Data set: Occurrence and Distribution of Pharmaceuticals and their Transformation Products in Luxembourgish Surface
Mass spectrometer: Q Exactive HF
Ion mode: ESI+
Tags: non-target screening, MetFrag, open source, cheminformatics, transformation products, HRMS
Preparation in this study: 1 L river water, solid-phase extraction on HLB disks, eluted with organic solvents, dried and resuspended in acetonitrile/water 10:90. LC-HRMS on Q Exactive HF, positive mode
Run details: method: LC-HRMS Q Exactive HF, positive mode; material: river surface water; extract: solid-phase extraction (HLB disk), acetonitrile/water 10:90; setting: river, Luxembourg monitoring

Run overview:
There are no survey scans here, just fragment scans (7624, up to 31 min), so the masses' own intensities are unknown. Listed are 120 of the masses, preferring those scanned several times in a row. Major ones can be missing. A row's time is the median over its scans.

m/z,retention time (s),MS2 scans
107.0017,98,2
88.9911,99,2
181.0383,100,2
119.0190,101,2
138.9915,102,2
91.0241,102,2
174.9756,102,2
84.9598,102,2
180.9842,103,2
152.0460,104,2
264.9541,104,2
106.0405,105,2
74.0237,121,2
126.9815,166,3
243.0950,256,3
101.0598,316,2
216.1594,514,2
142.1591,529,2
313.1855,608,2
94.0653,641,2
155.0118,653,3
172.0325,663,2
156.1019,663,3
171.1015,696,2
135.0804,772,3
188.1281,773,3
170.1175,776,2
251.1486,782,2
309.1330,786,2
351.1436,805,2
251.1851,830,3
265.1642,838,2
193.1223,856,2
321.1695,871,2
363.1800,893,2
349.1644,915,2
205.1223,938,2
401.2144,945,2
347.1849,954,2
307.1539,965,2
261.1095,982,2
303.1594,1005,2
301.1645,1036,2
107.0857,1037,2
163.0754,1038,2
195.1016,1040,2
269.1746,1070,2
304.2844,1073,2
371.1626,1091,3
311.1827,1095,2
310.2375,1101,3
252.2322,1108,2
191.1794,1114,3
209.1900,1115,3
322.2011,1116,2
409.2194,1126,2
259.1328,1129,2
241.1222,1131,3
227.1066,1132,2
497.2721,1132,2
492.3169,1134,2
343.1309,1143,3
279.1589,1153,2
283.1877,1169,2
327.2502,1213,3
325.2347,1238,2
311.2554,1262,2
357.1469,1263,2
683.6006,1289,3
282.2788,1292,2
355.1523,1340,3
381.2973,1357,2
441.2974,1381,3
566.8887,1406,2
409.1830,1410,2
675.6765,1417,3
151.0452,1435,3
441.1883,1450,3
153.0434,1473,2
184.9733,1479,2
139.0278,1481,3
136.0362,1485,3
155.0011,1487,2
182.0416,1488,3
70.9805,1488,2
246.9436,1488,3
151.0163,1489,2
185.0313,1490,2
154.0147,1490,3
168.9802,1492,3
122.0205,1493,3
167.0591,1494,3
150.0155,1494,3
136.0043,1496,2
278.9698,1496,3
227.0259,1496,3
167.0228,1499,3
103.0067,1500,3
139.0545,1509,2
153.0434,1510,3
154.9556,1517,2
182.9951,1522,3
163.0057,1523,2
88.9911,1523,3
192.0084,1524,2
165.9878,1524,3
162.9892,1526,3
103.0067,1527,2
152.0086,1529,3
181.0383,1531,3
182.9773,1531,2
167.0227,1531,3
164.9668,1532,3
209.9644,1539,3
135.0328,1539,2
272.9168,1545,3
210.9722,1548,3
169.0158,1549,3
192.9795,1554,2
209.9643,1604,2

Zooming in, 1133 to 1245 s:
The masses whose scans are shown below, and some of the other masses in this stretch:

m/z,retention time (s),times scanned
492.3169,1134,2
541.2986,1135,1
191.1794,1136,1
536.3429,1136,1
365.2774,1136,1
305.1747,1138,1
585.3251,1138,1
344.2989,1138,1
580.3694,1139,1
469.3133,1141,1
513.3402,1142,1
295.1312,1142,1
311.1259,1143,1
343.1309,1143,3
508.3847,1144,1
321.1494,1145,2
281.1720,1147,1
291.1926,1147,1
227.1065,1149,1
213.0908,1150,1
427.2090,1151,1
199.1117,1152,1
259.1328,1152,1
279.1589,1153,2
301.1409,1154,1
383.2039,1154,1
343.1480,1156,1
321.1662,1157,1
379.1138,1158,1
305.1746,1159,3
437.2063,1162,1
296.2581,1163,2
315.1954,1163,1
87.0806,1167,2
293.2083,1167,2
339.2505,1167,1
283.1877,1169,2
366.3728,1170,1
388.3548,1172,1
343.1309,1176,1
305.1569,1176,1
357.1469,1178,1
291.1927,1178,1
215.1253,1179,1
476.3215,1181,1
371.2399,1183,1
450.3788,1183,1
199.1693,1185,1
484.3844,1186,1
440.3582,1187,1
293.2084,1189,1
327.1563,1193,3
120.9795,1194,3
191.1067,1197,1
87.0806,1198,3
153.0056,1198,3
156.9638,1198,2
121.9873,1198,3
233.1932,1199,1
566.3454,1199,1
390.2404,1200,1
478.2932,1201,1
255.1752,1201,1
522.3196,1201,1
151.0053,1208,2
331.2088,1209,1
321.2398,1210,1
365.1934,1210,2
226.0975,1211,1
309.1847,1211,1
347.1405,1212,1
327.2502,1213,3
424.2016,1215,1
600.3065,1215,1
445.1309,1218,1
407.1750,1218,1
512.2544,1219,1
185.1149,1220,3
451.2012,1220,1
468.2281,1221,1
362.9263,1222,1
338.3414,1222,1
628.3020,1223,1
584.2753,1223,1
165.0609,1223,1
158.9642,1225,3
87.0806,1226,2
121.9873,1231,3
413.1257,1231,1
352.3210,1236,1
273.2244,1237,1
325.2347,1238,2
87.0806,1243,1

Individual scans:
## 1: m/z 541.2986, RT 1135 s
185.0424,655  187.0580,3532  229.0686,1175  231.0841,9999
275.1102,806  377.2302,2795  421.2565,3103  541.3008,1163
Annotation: Likely formula C26H46O10 ([M+Na]+, ion C26H46NaO10+). Another ion of the same compound would help confirm this.
Annotated peaks:
541.3008 = C26H46NaO10+ precursor
421.2565 = C22H38NaO6+
377.2302 = C20H34NaO5+
275.1102 = C10H20NaO7+
231.0841 = C8H16NaO6+
229.0686 = C8H14NaO6+
187.0580 = C6H12NaO5+
185.0424 = C6H10NaO5+

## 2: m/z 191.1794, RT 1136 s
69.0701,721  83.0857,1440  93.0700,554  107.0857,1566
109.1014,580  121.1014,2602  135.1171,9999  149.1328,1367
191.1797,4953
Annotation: Composition C14H23+; not identified further.
Structure candidates for C14H24O [M+H-H2O]+, most likely first:
0.08 CC(C)=CC1(O)C2(C)CCC(C2)C1(C)C
0.04 2-methyl-4-(2,6,6-trimethylcyclohexen-1-yl)but-3-en-2-ol, CC1=C(C=CC(C)(C)O)C(C)(C)CCC1
0.03 1,2,3,3,5,6-hexamethylbicyclo[2.2.2]oct-5-en-2-ol, CC1=C(C)C2(C)CCC1C(C)(C)C2(C)O
0.85 something else
Annotated peaks:
191.1797 = C14H23+ precursor
149.1328 = C11H17+ (loss of C3H6)
135.1171 = C10H15+ (loss of C4H8)
121.1014 = C9H13+ (loss of C5H10)
109.1014 = C8H13+ (loss of C6H10)
107.0857 = C8H11+ (loss of C6H12)
93.0700 = C7H9+ (loss of C7H14)
83.0857 = C6H11+
69.0701 = C5H9+

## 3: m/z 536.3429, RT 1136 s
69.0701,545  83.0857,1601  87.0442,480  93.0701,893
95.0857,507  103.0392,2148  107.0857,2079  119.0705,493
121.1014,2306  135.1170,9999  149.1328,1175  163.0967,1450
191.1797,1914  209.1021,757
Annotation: Elutes with scan 1, and the two masses fit one molecule, C26H46O10, as [M+Na]+ there and [M+NH4]+ here. So this ion is probably C26H50NO10+.
Annotated peaks:
209.1021 = C8H17O6+
191.1797 = C14H23+
163.0967 = C7H15O4+
149.1328 = C11H17+
135.1170 = C10H15+
121.1014 = C9H13+
119.0705 = C5H11O3+
107.0857 = C8H11+
103.0392 = C4H7O3+
95.0857 = C7H11+
93.0701 = C7H9+
87.0442 = C4H7O2+
83.0857 = C6H11+
69.0701 = C5H9+

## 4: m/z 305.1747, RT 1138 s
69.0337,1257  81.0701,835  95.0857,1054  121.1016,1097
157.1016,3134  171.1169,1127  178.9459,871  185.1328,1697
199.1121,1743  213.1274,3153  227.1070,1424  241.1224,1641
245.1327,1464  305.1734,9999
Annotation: Composition C18H25O4+; not identified further.
Annotated peaks:
305.1734 = C18H25O4+ precursor
241.1224 = C16H17O2+
227.1070 = C15H15O2+
213.1274 = C15H17O+ (loss of C3H8O3)
199.1121 = C14H15O+
185.1328 = C14H17+
171.1169 = C13H15+
157.1016 = C12H13+
121.1016 = C9H13+
95.0857 = C7H11+
81.0701 = C6H9+
69.0337 = C4H5O+

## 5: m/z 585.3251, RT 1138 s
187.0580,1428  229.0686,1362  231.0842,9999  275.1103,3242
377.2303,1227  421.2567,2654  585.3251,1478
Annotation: Likely formula C28H50O11 ([M+Na]+, ion C28H50NaO11+). Another ion of the same compound would help confirm this.
Annotated peaks:
585.3251 = C28H50NaO11+ precursor
421.2567 = C22H38NaO6+
377.2303 = C20H34NaO5+
275.1103 = C10H20NaO7+
231.0842 = C8H16NaO6+
229.0686 = C8H14NaO6+
187.0580 = C6H12NaO5+

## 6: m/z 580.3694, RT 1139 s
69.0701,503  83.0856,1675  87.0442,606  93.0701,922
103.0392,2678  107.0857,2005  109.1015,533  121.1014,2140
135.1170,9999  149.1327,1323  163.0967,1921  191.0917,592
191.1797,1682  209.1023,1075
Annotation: Appears at about the same time as scan 5, and the two masses fit one molecule, C28H50O11, as [M+Na]+ there and [M+NH4]+ here. The ion is then C28H54NO11+.
Annotated peaks:
209.1023 = C8H17O6+
191.1797 = C14H23+
191.0917 = C8H15O5+
163.0967 = C7H15O4+
149.1327 = C11H17+
135.1170 = C10H15+
121.1014 = C9H13+
109.1015 = C8H13+
107.0857 = C8H11+
103.0392 = C4H7O3+
93.0701 = C7H9+
87.0442 = C4H7O2+
83.0856 = C6H11+
69.0701 = C5H9+

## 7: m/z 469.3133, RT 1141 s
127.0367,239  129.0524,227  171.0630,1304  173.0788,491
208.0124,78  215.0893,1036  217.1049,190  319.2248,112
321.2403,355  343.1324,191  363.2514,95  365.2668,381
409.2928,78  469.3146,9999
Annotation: Likely formula C24H46O7 ([M+Na]+, ion C24H46NaO7+).
Annotated peaks:
469.3146 = C24H46NaO7+ precursor
409.2928 = C22H42NaO5+ (loss of C2H4O2)
365.2668 = C20H38NaO4+
363.2514 = C20H36NaO4+
321.2403 = C18H34NaO3+
319.2248 = C18H32NaO3+
217.1049 = C8H18NaO5+
215.0893 = C8H16NaO5+
173.0788 = C6H14NaO4+
171.0630 = C6H12NaO4+
129.0524 = C4H10NaO3+
127.0367 = C4H8NaO3+

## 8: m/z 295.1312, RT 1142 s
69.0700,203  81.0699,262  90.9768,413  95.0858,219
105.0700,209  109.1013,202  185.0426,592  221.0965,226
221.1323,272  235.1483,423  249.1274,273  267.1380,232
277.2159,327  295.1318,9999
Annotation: Composition C17H20NaO3+; not identified further. Another ion of the same compound would help confirm this.

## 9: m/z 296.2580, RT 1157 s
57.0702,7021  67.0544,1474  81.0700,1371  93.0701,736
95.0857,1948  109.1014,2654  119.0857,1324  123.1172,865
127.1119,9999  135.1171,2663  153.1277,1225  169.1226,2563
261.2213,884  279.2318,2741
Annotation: Composition C18H34NO2+; not identified further.
Annotated peaks:
279.2318 = C18H31O2+ (loss of NH3)
261.2213 = C18H29O+ (loss of H2O + NH3)
169.1226 = C10H17O2+
153.1277 = C10H17O+
135.1171 = C10H15+
127.1119 = C8H15O+
123.1172 = C9H15+
119.0857 = C9H11+
109.1014 = C8H13+
95.0857 = C7H11+
93.0701 = C7H9+
81.0700 = C6H9+
67.0544 = C5H7+
57.0702 = C4H9+

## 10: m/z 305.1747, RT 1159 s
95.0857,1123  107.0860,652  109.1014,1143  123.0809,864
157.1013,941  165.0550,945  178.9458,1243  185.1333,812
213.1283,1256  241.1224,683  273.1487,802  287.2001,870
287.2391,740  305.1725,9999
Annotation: Composition C18H25O4+; not identified further.
Structure candidates for C18H24O4 [M+H]+, most likely first:
0.17 COC(=O)C(C(=O)OC)=C1C=C2C=C(C)CCC2C(C)(C)C1
0.04 COC(=O)C1=C(C)C23CC4CC(CC(C4)C2C1C(=O)OC)C3
0.79 something else
Annotated peaks:
305.1725 = C18H25O4+ precursor
273.1487 = C17H21O3+ (loss of CH4O)
241.1224 = C16H17O2+
213.1283 = C15H17O+ (loss of C3H8O3)
185.1333 = C14H17+
165.0550 = C9H9O3+
157.1013 = C12H13+
123.0809 = C8H11O+
109.1014 = C8H13+
107.0860 = C8H11+
95.0857 = C7H11+

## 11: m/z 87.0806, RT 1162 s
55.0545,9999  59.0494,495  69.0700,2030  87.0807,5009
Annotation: Likely formula C5H10O ([M+H]+, ion C5H11O+).
Structure candidates for C5H10O [M+H]+, most likely first:
0.06 Pentanal, CCCCC=O
0.05 2-Pentanone, CCCC(C)=O
0.05 Isovaleraldehyde, CC(C)CC=O
0.84 something else
Annotated peaks:
87.0807 = C5H11O+ precursor
69.0700 = C5H9+ (loss of H2O)
59.0494 = C3H7O+ (loss of C2H4)
55.0545 = C4H7+ (loss of CH4O)

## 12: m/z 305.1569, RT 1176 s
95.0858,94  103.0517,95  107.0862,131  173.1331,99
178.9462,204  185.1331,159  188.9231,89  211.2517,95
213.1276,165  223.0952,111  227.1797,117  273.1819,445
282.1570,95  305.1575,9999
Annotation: Small ions: 173.1331 C13H17+, 107.0862 C8H11+, 95.0858 C7H11+.

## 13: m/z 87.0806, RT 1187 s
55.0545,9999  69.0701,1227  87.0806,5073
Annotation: Likely formula C5H10O ([M+H]+, ion C5H11O+).
Structure candidates for C5H10O [M+H]+, most likely first:
0.06 Pentanal, CCCCC=O
0.05 2-Pentanone, CCCC(C)=O
0.05 Isovaleraldehyde, CC(C)CC=O
0.84 something else
Annotated peaks:
87.0806 = C5H11O+ precursor
69.0701 = C5H9+ (loss of H2O)
55.0545 = C4H7+ (loss of CH4O)

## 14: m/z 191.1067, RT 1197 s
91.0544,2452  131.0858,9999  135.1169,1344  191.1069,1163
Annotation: Composition C12H15O2+; not identified further.
Annotated peaks:
191.1069 = C12H15O2+ precursor
135.1169 = C10H15+ (loss of C2O2)
131.0858 = C10H11+ (loss of C2H4O2)
91.0544 = C7H7+

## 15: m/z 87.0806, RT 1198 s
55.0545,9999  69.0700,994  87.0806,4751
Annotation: Likely formula C5H10O ([M+H]+, ion C5H11O+).
Structure candidates for C5H10O [M+H]+, most likely first:
0.06 Pentanal, CCCCC=O
0.05 2-Pentanone, CCCC(C)=O
0.05 Isovaleraldehyde, CC(C)CC=O
0.84 something else
Annotated peaks:
87.0806 = C5H11O+ precursor
69.0700 = C5H9+ (loss of H2O)
55.0545 = C4H7+ (loss of CH4O)

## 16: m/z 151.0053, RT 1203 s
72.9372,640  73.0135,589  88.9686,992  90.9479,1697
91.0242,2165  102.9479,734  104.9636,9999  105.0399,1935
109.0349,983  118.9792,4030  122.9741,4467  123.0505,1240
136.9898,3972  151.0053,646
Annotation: Reads as iron adduct ion (FeC3H11O3+).

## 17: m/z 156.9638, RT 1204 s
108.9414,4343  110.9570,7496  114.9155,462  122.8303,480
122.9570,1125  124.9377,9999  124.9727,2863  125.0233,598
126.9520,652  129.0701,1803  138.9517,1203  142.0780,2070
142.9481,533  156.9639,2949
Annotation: Likely inorganic or metal-containing ion.

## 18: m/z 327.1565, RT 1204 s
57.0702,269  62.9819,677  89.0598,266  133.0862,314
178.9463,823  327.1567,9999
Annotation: Ion formula probably C18H24NaO4+. A better scan would help confirm this.

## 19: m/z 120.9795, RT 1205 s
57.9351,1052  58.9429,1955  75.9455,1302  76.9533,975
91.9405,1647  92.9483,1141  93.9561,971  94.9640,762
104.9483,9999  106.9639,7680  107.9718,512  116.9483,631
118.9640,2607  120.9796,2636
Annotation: Likely inorganic or metal-containing ion.

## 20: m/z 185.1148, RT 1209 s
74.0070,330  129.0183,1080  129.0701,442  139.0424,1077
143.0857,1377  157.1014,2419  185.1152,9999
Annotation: Not annotated.

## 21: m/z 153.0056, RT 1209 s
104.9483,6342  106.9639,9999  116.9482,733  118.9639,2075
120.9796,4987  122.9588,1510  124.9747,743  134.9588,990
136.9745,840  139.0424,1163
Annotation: Likely inorganic or metal-containing ion.

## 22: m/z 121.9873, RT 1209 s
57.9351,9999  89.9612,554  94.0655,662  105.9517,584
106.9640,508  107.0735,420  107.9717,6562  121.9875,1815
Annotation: Likely inorganic or metal-containing ion.

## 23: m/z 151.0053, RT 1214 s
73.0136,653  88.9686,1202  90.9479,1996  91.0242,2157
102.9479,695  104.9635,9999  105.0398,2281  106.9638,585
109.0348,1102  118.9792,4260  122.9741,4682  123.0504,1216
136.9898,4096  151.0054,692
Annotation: Reads as iron adduct ion (FeC3H11O3+).

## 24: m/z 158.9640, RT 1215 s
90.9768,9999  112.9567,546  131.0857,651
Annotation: Likely salt cluster ion.

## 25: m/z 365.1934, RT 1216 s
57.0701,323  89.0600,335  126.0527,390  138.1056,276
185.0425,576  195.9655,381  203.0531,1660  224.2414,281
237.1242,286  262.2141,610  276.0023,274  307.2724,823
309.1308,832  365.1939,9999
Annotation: Ion formula probably C18H30NaO6+.

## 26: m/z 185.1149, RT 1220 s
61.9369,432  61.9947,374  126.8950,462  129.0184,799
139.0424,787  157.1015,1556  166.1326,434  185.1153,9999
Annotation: Not annotated.

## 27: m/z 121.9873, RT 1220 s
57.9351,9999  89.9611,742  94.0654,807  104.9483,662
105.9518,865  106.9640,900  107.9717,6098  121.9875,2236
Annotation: Likely inorganic or metal-containing ion.

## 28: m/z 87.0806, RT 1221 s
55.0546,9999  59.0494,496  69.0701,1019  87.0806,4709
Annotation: Likely formula C5H10O ([M+H]+, ion C5H11O+).
Structure candidates for C5H10O [M+H]+, most likely first:
0.06 Pentanal, CCCCC=O
0.05 2-Pentanone, CCCC(C)=O
0.05 Isovaleraldehyde, CC(C)CC=O
0.84 something else
Annotated peaks:
87.0806 = C5H11O+ precursor
69.0701 = C5H9+ (loss of H2O)
59.0494 = C3H7O+ (loss of C2H4)
55.0546 = C4H7+ (loss of CH4O)

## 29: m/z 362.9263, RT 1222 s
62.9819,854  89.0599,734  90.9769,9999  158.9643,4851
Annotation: Likely salt cluster ion.

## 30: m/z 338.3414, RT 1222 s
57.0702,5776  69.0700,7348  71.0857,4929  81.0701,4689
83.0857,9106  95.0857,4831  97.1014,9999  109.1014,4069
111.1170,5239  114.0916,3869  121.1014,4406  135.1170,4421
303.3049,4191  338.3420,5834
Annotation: Likely formula C22H43NO ([M+H]+, ion C22H44NO+).
Annotated peaks:
338.3420 = C22H44NO+ precursor
303.3049 = C22H39+ (loss of H2O + NH3)
135.1170 = C10H15+
121.1014 = C9H13+
114.0916 = C6H12NO+
111.1170 = C8H15+
109.1014 = C8H13+
97.1014 = C7H13+
95.0857 = C7H11+
83.0857 = C6H11+
81.0701 = C6H9+
71.0857 = C5H11+
69.0700 = C5H9+
57.0702 = C4H9+

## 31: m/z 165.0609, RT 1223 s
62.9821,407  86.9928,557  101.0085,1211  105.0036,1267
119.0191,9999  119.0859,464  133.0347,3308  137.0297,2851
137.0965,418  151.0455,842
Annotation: Reads as magnesium adduct ion (MgC4H13O5+).

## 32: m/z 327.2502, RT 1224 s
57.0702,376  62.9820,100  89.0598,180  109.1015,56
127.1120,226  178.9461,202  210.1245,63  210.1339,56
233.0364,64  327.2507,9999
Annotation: Small ions: 127.1120 C8H15O+, 109.1015 C8H13+, 89.0598 C4H9O2+, 57.0702 C4H9+. Commonly read as 89.0598 (polyethylene glycol unit), though other structures fit.

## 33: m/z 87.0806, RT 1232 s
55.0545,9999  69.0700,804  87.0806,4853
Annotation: Likely formula C5H10O ([M+H]+, ion C5H11O+).
Structure candidates for C5H10O [M+H]+, most likely first:
0.06 Pentanal, CCCCC=O
0.05 2-Pentanone, CCCC(C)=O
0.05 Isovaleraldehyde, CC(C)CC=O
0.84 something else
Annotated peaks:
87.0806 = C5H11O+ precursor
69.0700 = C5H9+ (loss of H2O)
55.0545 = C4H7+ (loss of CH4O)

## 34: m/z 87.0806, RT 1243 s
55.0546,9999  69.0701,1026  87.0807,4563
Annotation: Likely formula C5H10O ([M+H]+, ion C5H11O+).
Structure candidates for C5H10O [M+H]+, most likely first:
0.06 Pentanal, CCCCC=O
0.05 2-Pentanone, CCCC(C)=O
0.05 Isovaleraldehyde, CC(C)CC=O
0.84 something else
Annotated peaks:
87.0807 = C5H11O+ precursor
69.0701 = C5H9+ (loss of H2O)
55.0546 = C4H7+ (loss of CH4O)

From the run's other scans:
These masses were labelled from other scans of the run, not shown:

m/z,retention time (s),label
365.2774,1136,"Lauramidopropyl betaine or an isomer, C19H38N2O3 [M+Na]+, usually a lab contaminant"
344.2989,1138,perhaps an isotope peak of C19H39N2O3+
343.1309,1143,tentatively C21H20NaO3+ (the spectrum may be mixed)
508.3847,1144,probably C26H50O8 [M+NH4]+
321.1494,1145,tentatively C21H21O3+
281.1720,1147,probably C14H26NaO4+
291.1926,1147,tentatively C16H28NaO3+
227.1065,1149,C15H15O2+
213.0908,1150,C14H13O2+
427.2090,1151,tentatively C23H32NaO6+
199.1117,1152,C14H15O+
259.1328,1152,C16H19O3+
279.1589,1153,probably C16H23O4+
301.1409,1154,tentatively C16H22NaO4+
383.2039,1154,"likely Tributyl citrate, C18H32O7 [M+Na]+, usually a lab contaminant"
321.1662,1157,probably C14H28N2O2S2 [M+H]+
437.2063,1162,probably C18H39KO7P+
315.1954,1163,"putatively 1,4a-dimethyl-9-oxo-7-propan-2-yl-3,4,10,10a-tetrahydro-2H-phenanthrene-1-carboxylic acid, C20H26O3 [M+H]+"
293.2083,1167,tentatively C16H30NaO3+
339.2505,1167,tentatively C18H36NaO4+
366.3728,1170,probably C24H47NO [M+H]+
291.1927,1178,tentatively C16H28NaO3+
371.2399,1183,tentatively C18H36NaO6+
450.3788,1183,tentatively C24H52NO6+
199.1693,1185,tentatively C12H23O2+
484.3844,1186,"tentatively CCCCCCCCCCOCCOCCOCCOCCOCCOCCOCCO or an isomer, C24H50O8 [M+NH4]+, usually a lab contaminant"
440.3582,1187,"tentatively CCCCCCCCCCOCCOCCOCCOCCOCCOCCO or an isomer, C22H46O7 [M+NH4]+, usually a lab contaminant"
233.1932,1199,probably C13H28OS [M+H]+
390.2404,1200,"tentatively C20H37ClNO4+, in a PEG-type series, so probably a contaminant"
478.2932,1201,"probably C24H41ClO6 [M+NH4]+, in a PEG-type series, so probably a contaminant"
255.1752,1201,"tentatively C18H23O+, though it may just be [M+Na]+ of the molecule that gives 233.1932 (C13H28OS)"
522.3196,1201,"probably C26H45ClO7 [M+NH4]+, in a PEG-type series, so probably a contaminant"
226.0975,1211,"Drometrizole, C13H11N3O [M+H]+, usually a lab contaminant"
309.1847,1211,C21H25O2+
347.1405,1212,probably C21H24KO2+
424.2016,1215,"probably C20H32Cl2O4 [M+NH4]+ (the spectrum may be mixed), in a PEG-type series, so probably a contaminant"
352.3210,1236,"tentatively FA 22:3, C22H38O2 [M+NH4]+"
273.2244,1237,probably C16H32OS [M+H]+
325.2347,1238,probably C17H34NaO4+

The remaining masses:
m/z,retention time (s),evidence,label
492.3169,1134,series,"probably a PEG-type polymer or detergent, one of a series with steps of C2H4O"
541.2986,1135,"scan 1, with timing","probably [M+Na]+ of the molecule that gives 536.3429 (C26H46O10), in a PEG-type series, so probably a contaminant"
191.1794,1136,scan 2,C14H23+
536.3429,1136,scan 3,"probably C26H46O10 [M+NH4]+, in a PEG-type series, so probably a contaminant"
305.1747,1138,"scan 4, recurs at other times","C18H25O4+ (perhaps background, or a peak's tail)"
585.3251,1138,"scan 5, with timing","probably [M+Na]+ of the molecule that gives 580.3694 (C28H50O11), in a PEG-type series, so probably a contaminant"
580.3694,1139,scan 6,"probably C28H50O11 [M+NH4]+, in a PEG-type series, so probably a contaminant"
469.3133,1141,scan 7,probably C24H46O7 [M+Na]+
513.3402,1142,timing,probably [M+Na]+ of the molecule that gives 508.3847 (C26H50O8)
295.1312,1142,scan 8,probably C17H20NaO3+
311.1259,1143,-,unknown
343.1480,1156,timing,probably [M+Na]+ of the molecule that gives 321.1662 (C14H28N2O2S2)
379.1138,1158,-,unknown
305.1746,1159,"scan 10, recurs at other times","C18H25O4+ (perhaps background, or a peak's tail)"
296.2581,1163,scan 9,C18H34NO2+
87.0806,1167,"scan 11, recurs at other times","probably C5H10O [M+H]+ (perhaps background, or a peak's tail)"
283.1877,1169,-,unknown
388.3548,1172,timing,probably [M+Na]+ of the molecule that gives 366.3728 (C24H47NO)
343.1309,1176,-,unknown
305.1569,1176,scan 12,unknown
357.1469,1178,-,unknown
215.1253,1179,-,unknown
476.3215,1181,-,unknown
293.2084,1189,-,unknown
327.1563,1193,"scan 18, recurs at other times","tentatively C18H24NaO4+ (perhaps background, or a peak's tail)"
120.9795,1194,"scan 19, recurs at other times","probably an inorganic or metal-containing ion (perhaps background, or a peak's tail)"
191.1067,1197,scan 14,C12H15O2+
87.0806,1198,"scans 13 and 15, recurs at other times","probably C5H10O [M+H]+ (perhaps background, or a peak's tail)"
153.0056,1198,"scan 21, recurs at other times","probably an inorganic or metal-containing ion (perhaps background, or a peak's tail)"
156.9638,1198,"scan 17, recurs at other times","probably an inorganic or metal-containing ion (perhaps background, or a peak's tail)"
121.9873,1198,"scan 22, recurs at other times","probably an inorganic or metal-containing ion (perhaps background, or a peak's tail)"
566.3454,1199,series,"probably a PEG-type polymer or detergent, one of a series with steps of C2H4O"
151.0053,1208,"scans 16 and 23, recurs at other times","probably an iron adduct ion (perhaps background, or a peak's tail)"
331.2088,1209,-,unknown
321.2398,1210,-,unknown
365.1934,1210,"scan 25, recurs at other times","tentatively C18H30NaO6+ (perhaps background, or a peak's tail)"
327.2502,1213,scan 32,unknown
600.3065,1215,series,"probably a PEG-type polymer or detergent, one of a series with steps of C2H4O"
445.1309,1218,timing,"probably [M+K]+ of the molecule that gives 424.2016 (C20H32Cl2O4), in a PEG-type series, so probably a contaminant"
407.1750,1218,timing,"probably [M+H]+ of the molecule that gives 424.2016 (C20H32Cl2O4), in a PEG-type series, so probably a contaminant"
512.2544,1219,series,"probably a PEG-type polymer or detergent, one of a series with steps of C2H4O"
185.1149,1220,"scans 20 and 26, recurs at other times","unknown (perhaps background, or a peak's tail)"
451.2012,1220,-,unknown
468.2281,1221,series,"probably a PEG-type polymer or detergent, one of a series with steps of C2H4O"
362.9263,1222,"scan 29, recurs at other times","probably a salt cluster ion (perhaps background, or a peak's tail)"
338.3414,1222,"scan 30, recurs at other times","probably C22H43NO [M+H]+ (perhaps background, or a peak's tail)"
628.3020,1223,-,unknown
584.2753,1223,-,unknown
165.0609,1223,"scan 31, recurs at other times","probably a magnesium adduct ion (perhaps background, or a peak's tail)"
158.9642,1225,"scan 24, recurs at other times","probably a salt cluster ion (perhaps background, or a peak's tail)"
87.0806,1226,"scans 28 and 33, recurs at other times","probably C5H10O [M+H]+ (perhaps background, or a peak's tail)"
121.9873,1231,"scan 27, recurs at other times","probably an inorganic or metal-containing ion (perhaps background, or a peak's tail)"
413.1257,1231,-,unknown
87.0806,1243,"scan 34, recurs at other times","probably C5H10O [M+H]+ (perhaps background, or a peak's tail)"

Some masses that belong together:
- At 1136 s, 2 masses probably come from one molecule, C26H46O10, in a PEG-type series, so probably a contaminant: 536.3429 [M+NH4]+ and 541.2986 [M+Na]+.
- At 1139 s, 2 masses probably come from one molecule, C28H50O11, in a PEG-type series, so probably a contaminant: 580.3694 [M+NH4]+ and 585.3251 [M+Na]+.
- At 1144 s, 2 masses probably come from one molecule, C26H50O8: 508.3847 [M+NH4]+ and 513.3402 [M+Na]+.
- At 1157 s, 2 masses probably come from one molecule, C14H28N2O2S2: 321.1662 [M+H]+ and 343.1480 [M+Na]+.
- At 1170 s, 2 masses probably come from one molecule, C24H47NO: 366.3728 [M+H]+ and 388.3548 [M+Na]+.
- At 1215 s, 3 masses probably come from one molecule, C20H32Cl2O4, in a PEG-type series, so probably a contaminant: 424.2016 [M+NH4]+, 407.1750 [M+H]+ and 445.1309 [M+K]+.